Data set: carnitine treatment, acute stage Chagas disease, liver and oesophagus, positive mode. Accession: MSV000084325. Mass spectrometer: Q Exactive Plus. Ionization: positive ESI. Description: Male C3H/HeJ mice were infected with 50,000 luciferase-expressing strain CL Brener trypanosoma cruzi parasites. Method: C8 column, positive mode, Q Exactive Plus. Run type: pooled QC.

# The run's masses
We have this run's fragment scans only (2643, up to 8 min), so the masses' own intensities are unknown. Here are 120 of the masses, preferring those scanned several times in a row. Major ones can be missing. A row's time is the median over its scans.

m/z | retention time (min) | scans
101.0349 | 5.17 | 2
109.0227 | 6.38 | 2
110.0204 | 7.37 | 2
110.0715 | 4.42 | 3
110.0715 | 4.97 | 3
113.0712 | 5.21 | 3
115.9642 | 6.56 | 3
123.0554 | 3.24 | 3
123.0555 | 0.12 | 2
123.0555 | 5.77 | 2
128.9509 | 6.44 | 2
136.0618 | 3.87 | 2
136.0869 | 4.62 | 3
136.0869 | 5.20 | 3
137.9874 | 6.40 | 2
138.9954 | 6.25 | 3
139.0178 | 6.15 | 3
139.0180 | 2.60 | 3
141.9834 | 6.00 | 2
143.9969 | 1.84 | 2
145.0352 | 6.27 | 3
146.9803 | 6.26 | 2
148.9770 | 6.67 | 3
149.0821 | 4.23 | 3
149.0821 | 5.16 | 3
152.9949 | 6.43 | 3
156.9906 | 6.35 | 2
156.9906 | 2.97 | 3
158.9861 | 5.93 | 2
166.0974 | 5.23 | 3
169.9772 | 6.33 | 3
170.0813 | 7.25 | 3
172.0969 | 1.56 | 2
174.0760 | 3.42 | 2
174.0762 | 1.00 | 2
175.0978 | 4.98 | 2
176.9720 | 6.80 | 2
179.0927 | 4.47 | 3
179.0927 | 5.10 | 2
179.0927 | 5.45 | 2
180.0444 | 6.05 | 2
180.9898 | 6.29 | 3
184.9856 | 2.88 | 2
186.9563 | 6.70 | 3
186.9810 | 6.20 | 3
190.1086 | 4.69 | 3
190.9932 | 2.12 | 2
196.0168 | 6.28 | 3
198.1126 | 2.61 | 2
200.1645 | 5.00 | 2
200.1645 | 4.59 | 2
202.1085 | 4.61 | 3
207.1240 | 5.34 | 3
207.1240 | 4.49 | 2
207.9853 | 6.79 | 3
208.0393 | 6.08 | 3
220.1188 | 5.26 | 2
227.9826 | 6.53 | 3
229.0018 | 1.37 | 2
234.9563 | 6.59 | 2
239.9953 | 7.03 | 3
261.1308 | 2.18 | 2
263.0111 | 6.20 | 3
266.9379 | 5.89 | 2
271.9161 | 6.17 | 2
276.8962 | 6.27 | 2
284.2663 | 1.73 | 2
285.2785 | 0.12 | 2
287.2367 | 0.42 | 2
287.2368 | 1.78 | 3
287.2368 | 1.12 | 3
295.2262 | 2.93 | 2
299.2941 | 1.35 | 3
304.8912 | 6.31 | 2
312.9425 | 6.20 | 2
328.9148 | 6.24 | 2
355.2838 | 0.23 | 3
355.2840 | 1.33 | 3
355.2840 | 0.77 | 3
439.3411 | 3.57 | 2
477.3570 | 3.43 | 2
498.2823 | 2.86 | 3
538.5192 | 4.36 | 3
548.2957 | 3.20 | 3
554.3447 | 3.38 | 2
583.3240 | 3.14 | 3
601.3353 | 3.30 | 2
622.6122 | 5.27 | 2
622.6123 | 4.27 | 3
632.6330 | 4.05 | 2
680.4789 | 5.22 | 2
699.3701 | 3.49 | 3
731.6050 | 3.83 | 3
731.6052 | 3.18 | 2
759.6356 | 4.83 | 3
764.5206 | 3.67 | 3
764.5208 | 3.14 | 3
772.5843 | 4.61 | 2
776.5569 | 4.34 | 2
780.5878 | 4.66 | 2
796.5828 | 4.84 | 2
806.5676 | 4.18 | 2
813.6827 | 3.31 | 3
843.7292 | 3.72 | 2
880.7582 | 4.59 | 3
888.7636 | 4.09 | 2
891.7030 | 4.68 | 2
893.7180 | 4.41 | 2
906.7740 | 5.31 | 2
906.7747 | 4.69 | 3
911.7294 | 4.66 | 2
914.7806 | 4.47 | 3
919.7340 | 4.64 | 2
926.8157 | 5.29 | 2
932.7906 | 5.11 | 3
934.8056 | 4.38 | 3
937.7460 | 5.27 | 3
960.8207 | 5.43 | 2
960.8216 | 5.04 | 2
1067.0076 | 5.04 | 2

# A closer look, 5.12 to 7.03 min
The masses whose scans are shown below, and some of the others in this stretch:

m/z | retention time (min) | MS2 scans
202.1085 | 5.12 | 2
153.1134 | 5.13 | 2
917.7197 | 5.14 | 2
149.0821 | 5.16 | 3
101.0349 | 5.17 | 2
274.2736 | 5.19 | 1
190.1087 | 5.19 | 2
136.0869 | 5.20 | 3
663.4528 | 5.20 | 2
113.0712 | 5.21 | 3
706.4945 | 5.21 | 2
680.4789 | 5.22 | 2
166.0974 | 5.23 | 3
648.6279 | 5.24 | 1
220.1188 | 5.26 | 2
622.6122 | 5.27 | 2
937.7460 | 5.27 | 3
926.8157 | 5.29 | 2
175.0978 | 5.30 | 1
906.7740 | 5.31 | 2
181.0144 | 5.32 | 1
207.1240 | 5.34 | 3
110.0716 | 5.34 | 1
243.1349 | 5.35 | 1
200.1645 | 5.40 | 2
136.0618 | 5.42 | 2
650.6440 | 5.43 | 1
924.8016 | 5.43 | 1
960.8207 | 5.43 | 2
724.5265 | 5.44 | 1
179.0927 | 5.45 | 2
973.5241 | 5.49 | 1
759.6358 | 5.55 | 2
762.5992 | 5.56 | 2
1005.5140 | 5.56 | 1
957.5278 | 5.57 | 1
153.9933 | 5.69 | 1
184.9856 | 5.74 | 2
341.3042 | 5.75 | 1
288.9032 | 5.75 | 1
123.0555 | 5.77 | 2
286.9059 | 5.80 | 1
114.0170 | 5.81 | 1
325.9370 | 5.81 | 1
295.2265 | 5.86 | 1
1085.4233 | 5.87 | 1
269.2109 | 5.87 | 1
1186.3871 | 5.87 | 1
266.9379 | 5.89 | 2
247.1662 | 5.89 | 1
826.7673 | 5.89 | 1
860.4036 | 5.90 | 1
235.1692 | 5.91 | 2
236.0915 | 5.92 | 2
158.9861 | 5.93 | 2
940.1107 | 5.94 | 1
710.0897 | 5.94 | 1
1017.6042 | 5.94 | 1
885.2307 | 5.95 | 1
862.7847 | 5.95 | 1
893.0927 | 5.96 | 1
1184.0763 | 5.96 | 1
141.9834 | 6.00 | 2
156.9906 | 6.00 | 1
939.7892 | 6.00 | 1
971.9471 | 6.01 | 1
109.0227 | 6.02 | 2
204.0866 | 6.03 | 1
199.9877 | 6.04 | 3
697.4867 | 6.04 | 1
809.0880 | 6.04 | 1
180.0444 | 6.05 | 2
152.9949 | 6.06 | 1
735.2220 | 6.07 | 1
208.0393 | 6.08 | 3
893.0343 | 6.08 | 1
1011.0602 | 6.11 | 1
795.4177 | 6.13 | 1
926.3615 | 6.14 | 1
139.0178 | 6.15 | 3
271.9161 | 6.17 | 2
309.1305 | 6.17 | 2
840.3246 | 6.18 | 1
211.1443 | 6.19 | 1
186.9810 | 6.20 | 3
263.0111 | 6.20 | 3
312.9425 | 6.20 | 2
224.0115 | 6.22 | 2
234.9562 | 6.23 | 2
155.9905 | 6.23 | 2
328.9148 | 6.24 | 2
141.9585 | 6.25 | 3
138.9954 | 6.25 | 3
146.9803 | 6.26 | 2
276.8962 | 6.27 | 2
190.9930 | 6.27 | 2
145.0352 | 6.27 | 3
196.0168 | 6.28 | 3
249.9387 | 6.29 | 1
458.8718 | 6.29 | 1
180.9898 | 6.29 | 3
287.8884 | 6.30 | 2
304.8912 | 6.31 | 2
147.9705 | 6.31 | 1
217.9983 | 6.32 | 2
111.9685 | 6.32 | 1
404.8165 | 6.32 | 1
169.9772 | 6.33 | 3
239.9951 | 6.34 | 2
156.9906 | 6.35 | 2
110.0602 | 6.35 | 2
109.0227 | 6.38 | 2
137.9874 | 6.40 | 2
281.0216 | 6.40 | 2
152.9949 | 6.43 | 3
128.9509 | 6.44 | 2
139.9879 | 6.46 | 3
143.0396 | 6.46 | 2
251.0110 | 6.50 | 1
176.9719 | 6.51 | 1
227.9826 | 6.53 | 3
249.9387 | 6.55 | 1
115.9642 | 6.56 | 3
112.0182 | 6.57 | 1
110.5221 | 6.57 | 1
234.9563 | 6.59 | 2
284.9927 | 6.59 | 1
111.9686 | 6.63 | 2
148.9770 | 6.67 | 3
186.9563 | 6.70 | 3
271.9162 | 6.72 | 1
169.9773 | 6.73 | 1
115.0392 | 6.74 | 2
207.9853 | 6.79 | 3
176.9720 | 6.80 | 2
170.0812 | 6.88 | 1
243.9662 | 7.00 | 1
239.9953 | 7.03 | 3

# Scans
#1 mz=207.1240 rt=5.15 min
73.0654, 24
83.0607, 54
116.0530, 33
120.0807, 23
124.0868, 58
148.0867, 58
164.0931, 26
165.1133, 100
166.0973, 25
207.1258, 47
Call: Best ion formula, uncertain: C10H15N4O+. Estimated probability 0.59.
Peak formulas, by exact mass: m/z 207.1258 C10H15N4O+ precursor | m/z 166.0973 C8H12N3O+ (loss of C2H3N) | m/z 165.1133 C8H13N4+ (loss of C2H2O) | m/z 148.0867 C8H10N3+ (loss of C2H5NO) | m/z 124.0868 C6H10N3+ (loss of C4H5NO) | m/z 120.0807 C8H10N+ (loss of C2H5N3O) | m/z 83.0607 C4H7N2+ | m/z 73.0654 C4H9O+

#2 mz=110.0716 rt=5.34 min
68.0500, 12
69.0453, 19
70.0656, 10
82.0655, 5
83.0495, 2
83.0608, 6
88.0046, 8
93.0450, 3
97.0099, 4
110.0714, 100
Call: The ion is C5H8N3+. Estimated probability 1.00.
Peak formulas, by exact mass: m/z 93.0450 C5H5N2+ (loss of NH3) | m/z 83.0608 C4H7N2+ (loss of HCN) | m/z 70.0656 C4H8N+ (loss of CN2) | m/z 69.0453 C3H5N2+ (loss of C2H3N) | m/z 68.0500 C4H6N+ (loss of CH2N2)

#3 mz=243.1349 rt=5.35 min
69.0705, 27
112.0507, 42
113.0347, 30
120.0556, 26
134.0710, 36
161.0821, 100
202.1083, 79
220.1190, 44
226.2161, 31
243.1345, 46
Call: The ion is C12H15N6+. This ion alone may not settle the call. Estimated probability 0.95.
Peak formulas, by exact mass: m/z 243.1345 C12H15N6+ precursor | m/z 202.1083 C10H12N5+ (loss of C2H3N) | m/z 161.0821 C8H9N4+ (loss of C4H6N2) | m/z 134.0710 C7H8N3+ | m/z 120.0556 C6H6N3+ | m/z 69.0705 C5H9+

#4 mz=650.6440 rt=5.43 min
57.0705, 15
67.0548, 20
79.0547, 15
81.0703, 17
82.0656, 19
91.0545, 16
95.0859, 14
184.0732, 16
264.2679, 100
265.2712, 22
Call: The ion is C42H84NO3+.

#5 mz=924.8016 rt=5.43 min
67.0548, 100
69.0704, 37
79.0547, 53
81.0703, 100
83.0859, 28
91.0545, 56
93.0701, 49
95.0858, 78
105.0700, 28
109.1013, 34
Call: Best ion formula, uncertain: C59H106NO6+.
Peak formulas, by exact mass: m/z 109.1013 C8H13+ | m/z 105.0700 C8H9+ | m/z 95.0858 C7H11+ | m/z 93.0701 C7H9+ | m/z 91.0545 C7H7+ | m/z 83.0859 C6H11+ | m/z 81.0703 C6H9+ | m/z 79.0547 C6H7+ | m/z 69.0704 C5H9+ | m/z 67.0548 C5H7+

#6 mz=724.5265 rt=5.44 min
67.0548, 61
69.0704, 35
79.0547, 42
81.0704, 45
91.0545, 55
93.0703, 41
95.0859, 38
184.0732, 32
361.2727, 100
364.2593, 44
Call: The ion is C41H75NO7P+. Estimated probability 0.99. Likely class: Glycerophospholipids.
Peak formulas, by exact mass: m/z 184.0732 C5H15NO4P+ | m/z 95.0859 C7H11+ | m/z 93.0703 C7H9+ | m/z 91.0545 C7H7+ | m/z 81.0704 C6H9+ | m/z 79.0547 C6H7+ | m/z 69.0704 C5H9+ | m/z 67.0548 C5H7+

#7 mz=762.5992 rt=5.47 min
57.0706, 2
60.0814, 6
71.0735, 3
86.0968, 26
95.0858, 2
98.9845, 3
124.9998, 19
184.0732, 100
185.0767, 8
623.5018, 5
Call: Lipid: PC 34:0 (C42H84NO8P, [M+H]+).
Peak formulas, by exact mass: m/z 623.5018 C34H72O7P+ | m/z 184.0732 C5H15NO4P+ | m/z 124.9998 C2H6O4P+ | m/z 86.0968 C5H12N+ | m/z 60.0814 C3H10N+

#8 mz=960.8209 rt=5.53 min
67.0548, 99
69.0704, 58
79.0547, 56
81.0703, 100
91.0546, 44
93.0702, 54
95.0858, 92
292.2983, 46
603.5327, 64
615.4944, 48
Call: Low-mass fragments fit 95.0858 C7H11+, 93.0702 C7H9+, 91.0546 C7H7+, 81.0703 C6H9+, 79.0547 C6H7+, 69.0704 C5H9+, 67.0548 C5H7+. Possible markers: 91.0546 (benzyl or tropylium). Formula: undetermined. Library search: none.

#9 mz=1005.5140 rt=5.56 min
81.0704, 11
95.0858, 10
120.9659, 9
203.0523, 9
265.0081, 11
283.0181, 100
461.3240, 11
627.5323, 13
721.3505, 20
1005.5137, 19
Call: Low-mass fragments fit 95.0858 C7H11+, 81.0704 C6H9+. Formula: undetermined. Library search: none.

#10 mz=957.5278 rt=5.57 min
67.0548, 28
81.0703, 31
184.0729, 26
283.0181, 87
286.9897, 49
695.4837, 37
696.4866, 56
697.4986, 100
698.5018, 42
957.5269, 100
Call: Low-mass fragments fit 81.0703 C6H9+, 67.0548 C5H7+. Formula: undetermined. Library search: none.

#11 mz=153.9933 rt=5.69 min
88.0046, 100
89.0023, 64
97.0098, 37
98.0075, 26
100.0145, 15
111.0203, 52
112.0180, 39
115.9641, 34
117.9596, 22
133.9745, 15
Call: Formula: undetermined. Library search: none.

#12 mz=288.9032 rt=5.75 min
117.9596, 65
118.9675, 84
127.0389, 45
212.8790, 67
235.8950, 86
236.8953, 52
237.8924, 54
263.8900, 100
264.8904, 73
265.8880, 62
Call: Likely inorganic or metal-containing ion. Estimated probability 0.80.

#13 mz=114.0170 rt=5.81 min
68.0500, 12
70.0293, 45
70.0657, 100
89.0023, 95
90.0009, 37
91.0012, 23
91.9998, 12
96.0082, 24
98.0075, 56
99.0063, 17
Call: Low-mass fragments fit 96.0082 C4H2NO2+. Formula: undetermined. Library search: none.

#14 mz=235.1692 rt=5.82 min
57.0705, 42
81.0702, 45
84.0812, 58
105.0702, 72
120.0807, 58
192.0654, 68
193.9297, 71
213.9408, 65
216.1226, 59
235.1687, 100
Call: Low-mass fragments fit 105.0702 C8H9+, 84.0812 C5H10N+, 81.0702 C6H9+, 57.0705 C4H9+. Possible markers: 84.0812 (lysine or pipecolate immonium). Formula: undetermined. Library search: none.

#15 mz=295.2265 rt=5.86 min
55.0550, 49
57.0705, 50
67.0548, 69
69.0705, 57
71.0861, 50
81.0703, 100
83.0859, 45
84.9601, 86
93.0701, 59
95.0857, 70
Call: The ion is C18H31O3+. Estimated probability 1.00.
Peak formulas, by exact mass: m/z 95.0857 C7H11+ | m/z 93.0701 C7H9+ | m/z 83.0859 C6H11+ | m/z 81.0703 C6H9+ | m/z 71.0861 C5H11+ | m/z 69.0705 C5H9+ | m/z 67.0548 C5H7+ | m/z 57.0705 C4H9+ | m/z 55.0550 C4H7+

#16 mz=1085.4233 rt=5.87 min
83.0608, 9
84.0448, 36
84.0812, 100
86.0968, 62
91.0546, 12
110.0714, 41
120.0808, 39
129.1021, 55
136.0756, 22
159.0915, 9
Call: Low-mass fragments fit 159.0915 C10H11N2+, 136.0756 C8H10NO+, 129.1021 C6H13N2O+, 120.0808 C8H10N+, 110.0714 C5H8N3+, 91.0546 C7H7+, 86.0968 C5H12N+, 84.0812 C5H10N+, 84.0448 C4H6NO+, 83.0608 C4H7N2+. Possible markers: 136.0756 (tyrosine immonium), 120.0808 (phenylalanine immonium), 110.0714 (histidine immonium). Formula: undetermined. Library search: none.

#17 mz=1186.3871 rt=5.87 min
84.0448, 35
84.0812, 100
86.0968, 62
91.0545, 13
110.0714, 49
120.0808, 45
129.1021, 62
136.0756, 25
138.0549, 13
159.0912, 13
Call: Low-mass fragments fit 138.0549 C7H8NO2+, 136.0756 C8H10NO+, 129.1021 C6H13N2O+, 120.0808 C8H10N+, 110.0714 C5H8N3+, 91.0545 C7H7+, 86.0968 C5H12N+, 84.0812 C5H10N+, 84.0448 C4H6NO+. Possible markers: 136.0756 (tyrosine immonium), 120.0808 (phenylalanine immonium), 110.0714 (histidine immonium). Formula: undetermined. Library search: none.

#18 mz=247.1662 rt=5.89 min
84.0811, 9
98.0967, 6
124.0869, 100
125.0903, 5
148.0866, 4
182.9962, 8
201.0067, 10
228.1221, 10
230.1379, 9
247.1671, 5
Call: The ion is C12H19N6+. Estimated probability 0.98.
Peak formulas, by exact mass: m/z 247.1671 C12H19N6+ precursor | m/z 148.0866 C8H10N3+ (loss of C4H9N3) | m/z 124.0869 C6H10N3+ | m/z 98.0967 C6H12N+ | m/z 84.0811 C5H10N+

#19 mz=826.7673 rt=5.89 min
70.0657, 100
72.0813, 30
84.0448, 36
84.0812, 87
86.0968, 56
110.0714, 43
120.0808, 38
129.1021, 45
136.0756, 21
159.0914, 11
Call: Low-mass fragments fit 136.0756 C8H10NO+, 129.1021 C6H13N2O+, 120.0808 C8H10N+, 110.0714 C5H8N3+, 86.0968 C5H12N+, 84.0812 C5H10N+, 84.0448 C4H6NO+, 72.0813 C4H10N+, 70.0657 C4H8N+. Possible markers: 136.0756 (tyrosine immonium), 120.0808 (phenylalanine immonium), 110.0714 (histidine immonium). Formula: undetermined. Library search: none.

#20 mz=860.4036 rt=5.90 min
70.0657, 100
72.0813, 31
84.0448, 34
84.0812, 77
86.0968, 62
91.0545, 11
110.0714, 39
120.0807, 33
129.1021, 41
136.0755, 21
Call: Low-mass fragments fit 136.0755 C8H10NO+, 129.1021 C6H13N2O+, 120.0807 C8H10N+, 110.0714 C5H8N3+, 91.0545 C7H7+, 86.0968 C5H12N+, 84.0812 C5H10N+, 84.0448 C4H6NO+, 72.0813 C4H10N+, 70.0657 C4H8N+. Possible markers: 136.0755 (tyrosine immonium), 120.0807 (phenylalanine immonium), 110.0714 (histidine immonium). Formula: undetermined. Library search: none.

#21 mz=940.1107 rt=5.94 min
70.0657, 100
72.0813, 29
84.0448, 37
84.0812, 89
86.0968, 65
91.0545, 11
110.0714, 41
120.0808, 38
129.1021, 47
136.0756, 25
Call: Low-mass fragments fit 136.0756 C8H10NO+, 129.1021 C6H13N2O+, 120.0808 C8H10N+, 110.0714 C5H8N3+, 91.0545 C7H7+, 86.0968 C5H12N+, 84.0812 C5H10N+, 84.0448 C4H6NO+, 72.0813 C4H10N+, 70.0657 C4H8N+. Possible markers: 136.0756 (tyrosine immonium), 120.0808 (phenylalanine immonium), 110.0714 (histidine immonium). Formula: undetermined. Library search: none.

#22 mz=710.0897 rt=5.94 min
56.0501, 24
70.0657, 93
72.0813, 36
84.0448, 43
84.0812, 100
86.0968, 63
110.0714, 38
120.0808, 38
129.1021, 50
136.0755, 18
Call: Low-mass fragments fit 136.0755 C8H10NO+, 129.1021 C6H13N2O+, 120.0808 C8H10N+, 110.0714 C5H8N3+, 86.0968 C5H12N+, 84.0812 C5H10N+, 84.0448 C4H6NO+, 72.0813 C4H10N+, 70.0657 C4H8N+, 56.0501 C3H6N+. Possible markers: 136.0755 (tyrosine immonium), 120.0808 (phenylalanine immonium), 110.0714 (histidine immonium). Formula: undetermined. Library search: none.

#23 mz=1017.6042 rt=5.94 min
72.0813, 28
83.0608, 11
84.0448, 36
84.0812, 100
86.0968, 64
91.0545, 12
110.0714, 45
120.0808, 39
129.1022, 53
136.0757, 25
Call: Low-mass fragments fit 136.0757 C8H10NO+, 129.1022 C6H13N2O+, 120.0808 C8H10N+, 110.0714 C5H8N3+, 91.0545 C7H7+, 86.0968 C5H12N+, 84.0812 C5H10N+, 84.0448 C4H6NO+, 83.0608 C4H7N2+, 72.0813 C4H10N+. Possible markers: 136.0757 (tyrosine immonium), 120.0808 (phenylalanine immonium), 110.0714 (histidine immonium). Formula: undetermined. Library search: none.

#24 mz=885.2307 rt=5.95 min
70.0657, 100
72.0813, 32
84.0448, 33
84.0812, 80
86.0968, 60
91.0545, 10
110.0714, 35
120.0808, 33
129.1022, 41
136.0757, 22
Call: Low-mass fragments fit 136.0757 C8H10NO+, 129.1022 C6H13N2O+, 120.0808 C8H10N+, 110.0714 C5H8N3+, 91.0545 C7H7+, 86.0968 C5H12N+, 84.0812 C5H10N+, 84.0448 C4H6NO+, 72.0813 C4H10N+, 70.0657 C4H8N+. Possible markers: 136.0757 (tyrosine immonium), 120.0808 (phenylalanine immonium), 110.0714 (histidine immonium). Formula: undetermined. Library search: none.

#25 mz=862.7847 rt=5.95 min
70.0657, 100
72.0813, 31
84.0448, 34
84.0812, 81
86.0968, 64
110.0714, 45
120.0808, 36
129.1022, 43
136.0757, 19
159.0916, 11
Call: Low-mass fragments fit 159.0916 C10H11N2+, 136.0757 C8H10NO+, 129.1022 C6H13N2O+, 120.0808 C8H10N+, 110.0714 C5H8N3+, 86.0968 C5H12N+, 84.0812 C5H10N+, 84.0448 C4H6NO+, 72.0813 C4H10N+, 70.0657 C4H8N+. Possible markers: 136.0757 (tyrosine immonium), 120.0808 (phenylalanine immonium), 110.0714 (histidine immonium). Formula: undetermined. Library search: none.

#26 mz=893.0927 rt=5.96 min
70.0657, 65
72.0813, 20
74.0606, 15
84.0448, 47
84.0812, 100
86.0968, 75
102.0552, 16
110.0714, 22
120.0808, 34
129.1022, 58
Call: Low-mass fragments fit 129.1022 C6H13N2O+, 120.0808 C8H10N+, 110.0714 C5H8N3+, 102.0552 C4H8NO2+, 86.0968 C5H12N+, 84.0812 C5H10N+, 84.0448 C4H6NO+, 74.0606 C3H8NO+, 72.0813 C4H10N+, 70.0657 C4H8N+. Possible markers: 120.0808 (phenylalanine immonium), 110.0714 (histidine immonium), 86.0968 (leucine or isoleucine immonium). Formula: undetermined. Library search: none.

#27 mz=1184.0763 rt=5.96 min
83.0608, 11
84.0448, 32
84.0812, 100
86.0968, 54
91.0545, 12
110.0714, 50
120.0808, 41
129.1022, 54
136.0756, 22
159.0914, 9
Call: Low-mass fragments fit 136.0756 C8H10NO+, 129.1022 C6H13N2O+, 120.0808 C8H10N+, 110.0714 C5H8N3+, 91.0545 C7H7+, 86.0968 C5H12N+, 84.0812 C5H10N+, 84.0448 C4H6NO+, 83.0608 C4H7N2+. Possible markers: 136.0756 (tyrosine immonium), 120.0808 (phenylalanine immonium), 110.0714 (histidine immonium). Formula: undetermined. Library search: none.

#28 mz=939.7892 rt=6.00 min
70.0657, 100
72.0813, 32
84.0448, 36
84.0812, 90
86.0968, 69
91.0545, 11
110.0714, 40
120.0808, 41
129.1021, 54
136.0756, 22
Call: Low-mass fragments fit 136.0756 C8H10NO+, 129.1021 C6H13N2O+, 120.0808 C8H10N+, 110.0714 C5H8N3+, 91.0545 C7H7+, 86.0968 C5H12N+, 84.0812 C5H10N+, 84.0448 C4H6NO+, 72.0813 C4H10N+, 70.0657 C4H8N+. Possible markers: 136.0756 (tyrosine immonium), 120.0808 (phenylalanine immonium), 110.0714 (histidine immonium). Formula: undetermined. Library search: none.

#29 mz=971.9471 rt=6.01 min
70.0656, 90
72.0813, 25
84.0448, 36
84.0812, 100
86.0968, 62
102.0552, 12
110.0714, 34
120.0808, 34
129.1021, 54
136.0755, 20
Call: Low-mass fragments fit 136.0755 C8H10NO+, 129.1021 C6H13N2O+, 120.0808 C8H10N+, 110.0714 C5H8N3+, 102.0552 C4H8NO2+, 86.0968 C5H12N+, 84.0812 C5H10N+, 84.0448 C4H6NO+, 72.0813 C4H10N+, 70.0656 C4H8N+. Possible markers: 136.0755 (tyrosine immonium), 120.0808 (phenylalanine immonium), 110.0714 (histidine immonium). Formula: undetermined. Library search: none.

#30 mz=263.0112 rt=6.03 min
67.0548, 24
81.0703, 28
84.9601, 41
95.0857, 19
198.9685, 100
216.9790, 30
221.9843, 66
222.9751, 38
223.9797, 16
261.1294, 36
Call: Formula: undetermined. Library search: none.

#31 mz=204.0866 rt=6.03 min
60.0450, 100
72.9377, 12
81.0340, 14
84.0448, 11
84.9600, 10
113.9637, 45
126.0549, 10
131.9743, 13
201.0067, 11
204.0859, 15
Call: The ion is C8H14NO5+. This scan alone may not settle the call. Estimated probability 0.96.
Peak formulas, by exact mass: m/z 204.0859 C8H14NO5+ precursor | m/z 126.0549 C6H8NO2+ (loss of C2H6O3) | m/z 84.0448 C4H6NO+ | m/z 81.0340 C5H5O+ | m/z 60.0450 C2H6NO+
Candidates, with the chance of each: N-Acetyl-glucopyranosylamine, CC(=O)NC1OC(CO)C(O)C(O)C1O as [M+H-H2O]+ (0.07) | CC1=NC2C(O1)OC(CO)C(O)C2O as [M+H]+ (0.03) | CC(=O)NC1C2OCC(O2)C(O)C1O as [M+H]+ (0.03) | other (0.87)

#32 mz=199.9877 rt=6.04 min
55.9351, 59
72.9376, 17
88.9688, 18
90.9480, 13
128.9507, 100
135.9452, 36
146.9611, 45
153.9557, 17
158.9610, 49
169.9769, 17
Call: Likely inorganic or metal-containing ion. Estimated probability 0.80.

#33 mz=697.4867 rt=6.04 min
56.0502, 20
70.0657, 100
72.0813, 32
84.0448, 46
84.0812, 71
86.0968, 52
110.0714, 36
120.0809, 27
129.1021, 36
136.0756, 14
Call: Low-mass fragments fit 136.0756 C8H10NO+, 129.1021 C6H13N2O+, 120.0809 C8H10N+, 110.0714 C5H8N3+, 86.0968 C5H12N+, 84.0812 C5H10N+, 84.0448 C4H6NO+, 72.0813 C4H10N+, 70.0657 C4H8N+, 56.0502 C3H6N+. Possible markers: 120.0809 (phenylalanine immonium), 110.0714 (histidine immonium), 86.0968 (leucine or isoleucine immonium). Formula: undetermined. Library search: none.

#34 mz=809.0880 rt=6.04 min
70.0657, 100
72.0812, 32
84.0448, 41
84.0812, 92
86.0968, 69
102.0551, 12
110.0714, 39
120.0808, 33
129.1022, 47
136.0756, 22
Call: Low-mass fragments fit 136.0756 C8H10NO+, 129.1022 C6H13N2O+, 120.0808 C8H10N+, 110.0714 C5H8N3+, 102.0551 C4H8NO2+, 86.0968 C5H12N+, 84.0812 C5H10N+, 84.0448 C4H6NO+, 72.0812 C4H10N+, 70.0657 C4H8N+. Possible markers: 136.0756 (tyrosine immonium), 120.0808 (phenylalanine immonium), 110.0714 (histidine immonium). Formula: undetermined. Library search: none.

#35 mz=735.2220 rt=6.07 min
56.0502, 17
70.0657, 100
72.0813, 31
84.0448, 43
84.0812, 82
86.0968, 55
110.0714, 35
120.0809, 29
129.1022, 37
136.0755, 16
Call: Low-mass fragments fit 136.0755 C8H10NO+, 129.1022 C6H13N2O+, 120.0809 C8H10N+, 110.0714 C5H8N3+, 86.0968 C5H12N+, 84.0812 C5H10N+, 84.0448 C4H6NO+, 72.0813 C4H10N+, 70.0657 C4H8N+, 56.0502 C3H6N+. Possible markers: 136.0755 (tyrosine immonium), 120.0809 (phenylalanine immonium), 110.0714 (histidine immonium). Formula: undetermined. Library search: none.

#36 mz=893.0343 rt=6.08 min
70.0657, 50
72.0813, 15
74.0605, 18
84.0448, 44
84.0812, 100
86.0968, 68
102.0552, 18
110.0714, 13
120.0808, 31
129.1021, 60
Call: Low-mass fragments fit 129.1021 C6H13N2O+, 120.0808 C8H10N+, 110.0714 C5H8N3+, 102.0552 C4H8NO2+, 86.0968 C5H12N+, 84.0812 C5H10N+, 84.0448 C4H6NO+, 74.0605 C3H8NO+, 72.0813 C4H10N+, 70.0657 C4H8N+. Possible markers: 120.0808 (phenylalanine immonium), 86.0968 (leucine or isoleucine immonium), 84.0812 (lysine or pipecolate immonium). Formula: undetermined. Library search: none.

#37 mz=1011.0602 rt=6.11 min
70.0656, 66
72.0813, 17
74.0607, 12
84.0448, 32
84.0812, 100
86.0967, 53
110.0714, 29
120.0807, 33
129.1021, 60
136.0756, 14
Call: Low-mass fragments fit 136.0756 C8H10NO+, 129.1021 C6H13N2O+, 120.0807 C8H10N+, 110.0714 C5H8N3+, 86.0967 C5H12N+, 84.0812 C5H10N+, 84.0448 C4H6NO+, 74.0607 C3H8NO+, 72.0813 C4H10N+, 70.0656 C4H8N+. Possible markers: 120.0807 (phenylalanine immonium), 110.0714 (histidine immonium), 86.0967 (leucine or isoleucine immonium). Formula: undetermined. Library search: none.

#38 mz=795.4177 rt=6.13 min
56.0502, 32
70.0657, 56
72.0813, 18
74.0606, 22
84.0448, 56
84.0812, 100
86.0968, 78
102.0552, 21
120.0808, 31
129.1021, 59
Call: Low-mass fragments fit 129.1021 C6H13N2O+, 120.0808 C8H10N+, 102.0552 C4H8NO2+, 86.0968 C5H12N+, 84.0812 C5H10N+, 84.0448 C4H6NO+, 74.0606 C3H8NO+, 72.0813 C4H10N+, 70.0657 C4H8N+, 56.0502 C3H6N+. Possible markers: 120.0808 (phenylalanine immonium), 86.0968 (leucine or isoleucine immonium), 84.0812 (lysine or pipecolate immonium). Formula: undetermined. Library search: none.

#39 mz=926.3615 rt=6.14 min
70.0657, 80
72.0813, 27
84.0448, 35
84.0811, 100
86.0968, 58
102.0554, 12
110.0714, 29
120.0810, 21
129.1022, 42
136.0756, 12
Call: Low-mass fragments fit 136.0756 C8H10NO+, 129.1022 C6H13N2O+, 120.0810 C8H10N+, 110.0714 C5H8N3+, 102.0554 C4H8NO2+, 86.0968 C5H12N+, 84.0811 C5H10N+, 84.0448 C4H6NO+, 72.0813 C4H10N+, 70.0657 C4H8N+. Possible markers: 120.0810 (phenylalanine immonium), 110.0714 (histidine immonium), 86.0968 (leucine or isoleucine immonium). Formula: undetermined. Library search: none.

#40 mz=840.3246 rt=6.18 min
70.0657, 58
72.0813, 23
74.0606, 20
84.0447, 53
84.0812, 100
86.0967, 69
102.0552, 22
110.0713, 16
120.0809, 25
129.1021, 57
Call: Low-mass fragments fit 129.1021 C6H13N2O+, 120.0809 C8H10N+, 110.0713 C5H8N3+, 102.0552 C4H8NO2+, 86.0967 C5H12N+, 84.0812 C5H10N+, 84.0447 C4H6NO+, 74.0606 C3H8NO+, 72.0813 C4H10N+, 70.0657 C4H8N+. Possible markers: 120.0809 (phenylalanine immonium), 110.0713 (histidine immonium), 86.0967 (leucine or isoleucine immonium). Formula: undetermined. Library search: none.

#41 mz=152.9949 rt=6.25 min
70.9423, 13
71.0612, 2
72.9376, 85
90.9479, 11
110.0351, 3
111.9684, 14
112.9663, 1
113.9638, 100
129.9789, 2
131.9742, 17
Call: Likely inorganic or metal-containing ion. Estimated probability 0.80.

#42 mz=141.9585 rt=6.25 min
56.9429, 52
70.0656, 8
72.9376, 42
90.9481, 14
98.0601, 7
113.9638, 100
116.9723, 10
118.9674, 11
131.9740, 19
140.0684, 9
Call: Likely iron adduct ion: FeC3H4NO2+. Estimated probability 0.97.

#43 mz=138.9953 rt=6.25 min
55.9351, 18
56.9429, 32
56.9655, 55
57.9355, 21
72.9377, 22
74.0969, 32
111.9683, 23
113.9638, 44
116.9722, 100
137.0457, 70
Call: Likely inorganic or metal-containing ion. Estimated probability 0.80.

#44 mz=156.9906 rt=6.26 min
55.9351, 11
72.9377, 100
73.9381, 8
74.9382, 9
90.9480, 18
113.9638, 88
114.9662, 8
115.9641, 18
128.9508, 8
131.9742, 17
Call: Likely inorganic or metal-containing ion. Estimated probability 0.80.

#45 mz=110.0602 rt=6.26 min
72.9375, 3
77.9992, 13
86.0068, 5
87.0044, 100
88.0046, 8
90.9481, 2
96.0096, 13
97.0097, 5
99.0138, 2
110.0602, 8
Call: The ion is C6H8NO+. This scan alone may not settle the call. Some main peaks are unassigned, so the spectrum may be mixed.

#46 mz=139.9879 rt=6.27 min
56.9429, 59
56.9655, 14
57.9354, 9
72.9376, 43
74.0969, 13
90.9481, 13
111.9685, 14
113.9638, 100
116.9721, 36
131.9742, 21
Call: Likely inorganic or metal-containing ion. Estimated probability 0.80.

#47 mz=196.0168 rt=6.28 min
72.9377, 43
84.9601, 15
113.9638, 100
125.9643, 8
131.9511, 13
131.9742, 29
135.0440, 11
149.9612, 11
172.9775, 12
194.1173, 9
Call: Likely inorganic or metal-containing ion. Estimated probability 0.80.

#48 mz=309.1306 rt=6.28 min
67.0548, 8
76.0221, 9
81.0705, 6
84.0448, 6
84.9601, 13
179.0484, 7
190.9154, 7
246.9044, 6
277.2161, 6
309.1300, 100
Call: Best ion formula, uncertain: C12H17N6O4+. This ion alone may not settle the call.

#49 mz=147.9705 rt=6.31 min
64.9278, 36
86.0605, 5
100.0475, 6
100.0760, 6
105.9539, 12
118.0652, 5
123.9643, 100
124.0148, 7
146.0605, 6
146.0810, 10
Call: Formula: undetermined. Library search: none.

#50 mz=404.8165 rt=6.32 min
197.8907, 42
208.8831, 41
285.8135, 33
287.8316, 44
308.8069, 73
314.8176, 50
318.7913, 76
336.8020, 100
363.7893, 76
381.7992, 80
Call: Likely inorganic or metal-containing ion. Estimated probability 0.65.

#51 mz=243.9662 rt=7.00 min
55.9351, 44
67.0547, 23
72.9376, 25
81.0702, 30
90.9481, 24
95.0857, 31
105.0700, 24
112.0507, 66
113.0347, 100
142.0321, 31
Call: Formula: undetermined. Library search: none.

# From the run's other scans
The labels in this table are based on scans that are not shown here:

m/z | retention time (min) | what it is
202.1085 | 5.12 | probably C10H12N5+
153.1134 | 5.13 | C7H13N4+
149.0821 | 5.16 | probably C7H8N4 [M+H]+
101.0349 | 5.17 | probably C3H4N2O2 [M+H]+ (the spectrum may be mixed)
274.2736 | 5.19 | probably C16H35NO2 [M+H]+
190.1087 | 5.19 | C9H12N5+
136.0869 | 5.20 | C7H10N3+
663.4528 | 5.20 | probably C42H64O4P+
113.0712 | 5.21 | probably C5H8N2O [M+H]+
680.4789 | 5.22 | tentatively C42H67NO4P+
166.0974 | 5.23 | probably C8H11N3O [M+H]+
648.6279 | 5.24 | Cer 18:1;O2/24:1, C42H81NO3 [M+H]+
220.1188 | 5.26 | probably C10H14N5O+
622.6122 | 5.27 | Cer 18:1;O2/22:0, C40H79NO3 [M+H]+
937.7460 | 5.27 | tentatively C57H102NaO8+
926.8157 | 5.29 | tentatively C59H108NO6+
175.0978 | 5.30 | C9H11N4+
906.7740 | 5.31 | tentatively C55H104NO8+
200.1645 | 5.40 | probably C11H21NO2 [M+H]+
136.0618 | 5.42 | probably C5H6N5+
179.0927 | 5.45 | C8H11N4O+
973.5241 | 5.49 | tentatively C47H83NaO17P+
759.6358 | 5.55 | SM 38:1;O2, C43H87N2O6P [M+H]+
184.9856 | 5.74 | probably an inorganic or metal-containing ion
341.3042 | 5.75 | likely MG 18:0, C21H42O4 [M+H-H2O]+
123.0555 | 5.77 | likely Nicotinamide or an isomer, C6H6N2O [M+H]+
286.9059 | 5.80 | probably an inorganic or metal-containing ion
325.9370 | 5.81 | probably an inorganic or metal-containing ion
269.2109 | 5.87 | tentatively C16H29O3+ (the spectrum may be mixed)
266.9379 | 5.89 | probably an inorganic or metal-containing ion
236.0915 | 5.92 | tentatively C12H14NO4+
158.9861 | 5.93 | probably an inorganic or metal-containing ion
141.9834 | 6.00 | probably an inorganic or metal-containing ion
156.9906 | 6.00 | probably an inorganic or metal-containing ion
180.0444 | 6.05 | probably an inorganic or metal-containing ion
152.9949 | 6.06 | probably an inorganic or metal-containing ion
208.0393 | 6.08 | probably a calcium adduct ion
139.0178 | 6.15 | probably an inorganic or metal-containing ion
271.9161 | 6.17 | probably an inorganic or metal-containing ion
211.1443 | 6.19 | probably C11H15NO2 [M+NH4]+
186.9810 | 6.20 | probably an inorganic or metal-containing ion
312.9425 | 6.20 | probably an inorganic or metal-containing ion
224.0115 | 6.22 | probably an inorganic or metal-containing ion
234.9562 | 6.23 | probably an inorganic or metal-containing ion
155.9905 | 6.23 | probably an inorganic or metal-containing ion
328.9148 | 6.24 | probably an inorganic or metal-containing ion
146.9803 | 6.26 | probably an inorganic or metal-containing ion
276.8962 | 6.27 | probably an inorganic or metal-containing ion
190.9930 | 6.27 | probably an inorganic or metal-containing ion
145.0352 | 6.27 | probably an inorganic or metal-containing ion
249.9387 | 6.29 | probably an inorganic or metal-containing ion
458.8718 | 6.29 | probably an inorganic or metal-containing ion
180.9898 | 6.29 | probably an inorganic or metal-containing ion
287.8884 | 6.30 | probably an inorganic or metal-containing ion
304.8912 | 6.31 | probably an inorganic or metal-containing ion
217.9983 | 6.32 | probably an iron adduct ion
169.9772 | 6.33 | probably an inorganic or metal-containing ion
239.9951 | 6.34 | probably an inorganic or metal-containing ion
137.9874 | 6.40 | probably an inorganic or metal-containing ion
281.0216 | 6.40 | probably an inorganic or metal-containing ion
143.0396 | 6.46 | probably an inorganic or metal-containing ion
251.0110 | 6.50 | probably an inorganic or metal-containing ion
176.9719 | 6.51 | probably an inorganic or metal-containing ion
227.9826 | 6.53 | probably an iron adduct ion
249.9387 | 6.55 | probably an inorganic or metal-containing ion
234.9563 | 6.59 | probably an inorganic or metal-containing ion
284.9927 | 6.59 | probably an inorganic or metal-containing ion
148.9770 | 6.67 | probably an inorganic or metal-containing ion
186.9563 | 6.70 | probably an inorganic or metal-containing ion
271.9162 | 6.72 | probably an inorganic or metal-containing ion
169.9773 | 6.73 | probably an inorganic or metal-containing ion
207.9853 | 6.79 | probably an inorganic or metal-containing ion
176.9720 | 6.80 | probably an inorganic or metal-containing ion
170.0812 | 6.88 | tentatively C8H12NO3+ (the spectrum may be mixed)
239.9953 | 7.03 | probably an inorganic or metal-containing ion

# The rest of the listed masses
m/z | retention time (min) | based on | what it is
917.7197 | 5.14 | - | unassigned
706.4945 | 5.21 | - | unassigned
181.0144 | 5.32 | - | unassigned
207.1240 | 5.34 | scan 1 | tentatively C10H15N4O+
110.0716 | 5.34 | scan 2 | C5H8N3+
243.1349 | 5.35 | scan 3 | probably C12H15N6+
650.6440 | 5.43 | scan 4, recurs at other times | probably C42H84NO3+ (perhaps background, or a peak's tail)
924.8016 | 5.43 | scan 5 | tentatively C59H106NO6+
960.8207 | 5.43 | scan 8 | unassigned
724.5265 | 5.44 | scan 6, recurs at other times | C41H75NO7P+ (perhaps background, or a peak's tail)
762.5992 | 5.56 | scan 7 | PC 34:0, C42H84NO8P [M+H]+
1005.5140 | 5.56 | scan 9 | unassigned
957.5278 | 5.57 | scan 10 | unassigned
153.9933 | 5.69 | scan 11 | unassigned
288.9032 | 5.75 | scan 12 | probably an inorganic or metal-containing ion
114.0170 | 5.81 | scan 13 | unassigned
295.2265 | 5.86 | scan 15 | C18H31O3+
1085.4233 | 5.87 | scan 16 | unassigned
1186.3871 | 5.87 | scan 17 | unassigned
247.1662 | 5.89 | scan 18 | C12H19N6+
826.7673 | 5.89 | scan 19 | unassigned
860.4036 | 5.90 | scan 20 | unassigned
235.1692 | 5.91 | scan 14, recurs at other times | unassigned (perhaps background, or a peak's tail)
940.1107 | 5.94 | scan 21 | unassigned
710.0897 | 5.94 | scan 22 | unassigned
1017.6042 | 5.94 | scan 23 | unassigned
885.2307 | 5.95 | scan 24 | unassigned
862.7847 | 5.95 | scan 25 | unassigned
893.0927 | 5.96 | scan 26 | unassigned
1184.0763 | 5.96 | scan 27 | unassigned
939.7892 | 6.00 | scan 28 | unassigned
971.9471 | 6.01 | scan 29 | unassigned
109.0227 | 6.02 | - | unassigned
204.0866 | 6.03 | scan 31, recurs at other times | probably C8H14NO5+ (perhaps background, or a peak's tail)
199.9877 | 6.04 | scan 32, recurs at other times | probably an inorganic or metal-containing ion (perhaps background, or a peak's tail)
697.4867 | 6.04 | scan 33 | unassigned
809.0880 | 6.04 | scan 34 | unassigned
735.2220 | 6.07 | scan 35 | unassigned
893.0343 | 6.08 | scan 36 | unassigned
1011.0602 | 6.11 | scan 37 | unassigned
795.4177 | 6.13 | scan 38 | unassigned
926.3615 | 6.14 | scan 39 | unassigned
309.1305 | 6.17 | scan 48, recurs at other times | tentatively C12H17N6O4+ (perhaps background, or a peak's tail)
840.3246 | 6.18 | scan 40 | unassigned
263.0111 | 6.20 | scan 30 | unassigned
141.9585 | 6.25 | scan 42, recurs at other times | probably an iron adduct ion (perhaps background, or a peak's tail)
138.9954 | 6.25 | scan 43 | probably an inorganic or metal-containing ion
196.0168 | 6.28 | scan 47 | probably an inorganic or metal-containing ion
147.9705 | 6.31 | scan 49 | unassigned
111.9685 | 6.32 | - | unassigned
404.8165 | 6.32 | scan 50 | probably an inorganic or metal-containing ion
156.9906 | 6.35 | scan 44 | probably an inorganic or metal-containing ion
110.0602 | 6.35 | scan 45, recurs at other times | probably C6H8NO+ (the spectrum may be mixed) (perhaps background, or a peak's tail)
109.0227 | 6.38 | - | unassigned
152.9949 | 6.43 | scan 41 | probably an inorganic or metal-containing ion
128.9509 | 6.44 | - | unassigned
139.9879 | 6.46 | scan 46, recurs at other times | probably an inorganic or metal-containing ion (perhaps background, or a peak's tail)
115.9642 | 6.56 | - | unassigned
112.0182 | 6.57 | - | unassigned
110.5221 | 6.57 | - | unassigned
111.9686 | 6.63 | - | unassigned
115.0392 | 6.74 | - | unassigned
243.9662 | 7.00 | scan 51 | unassigned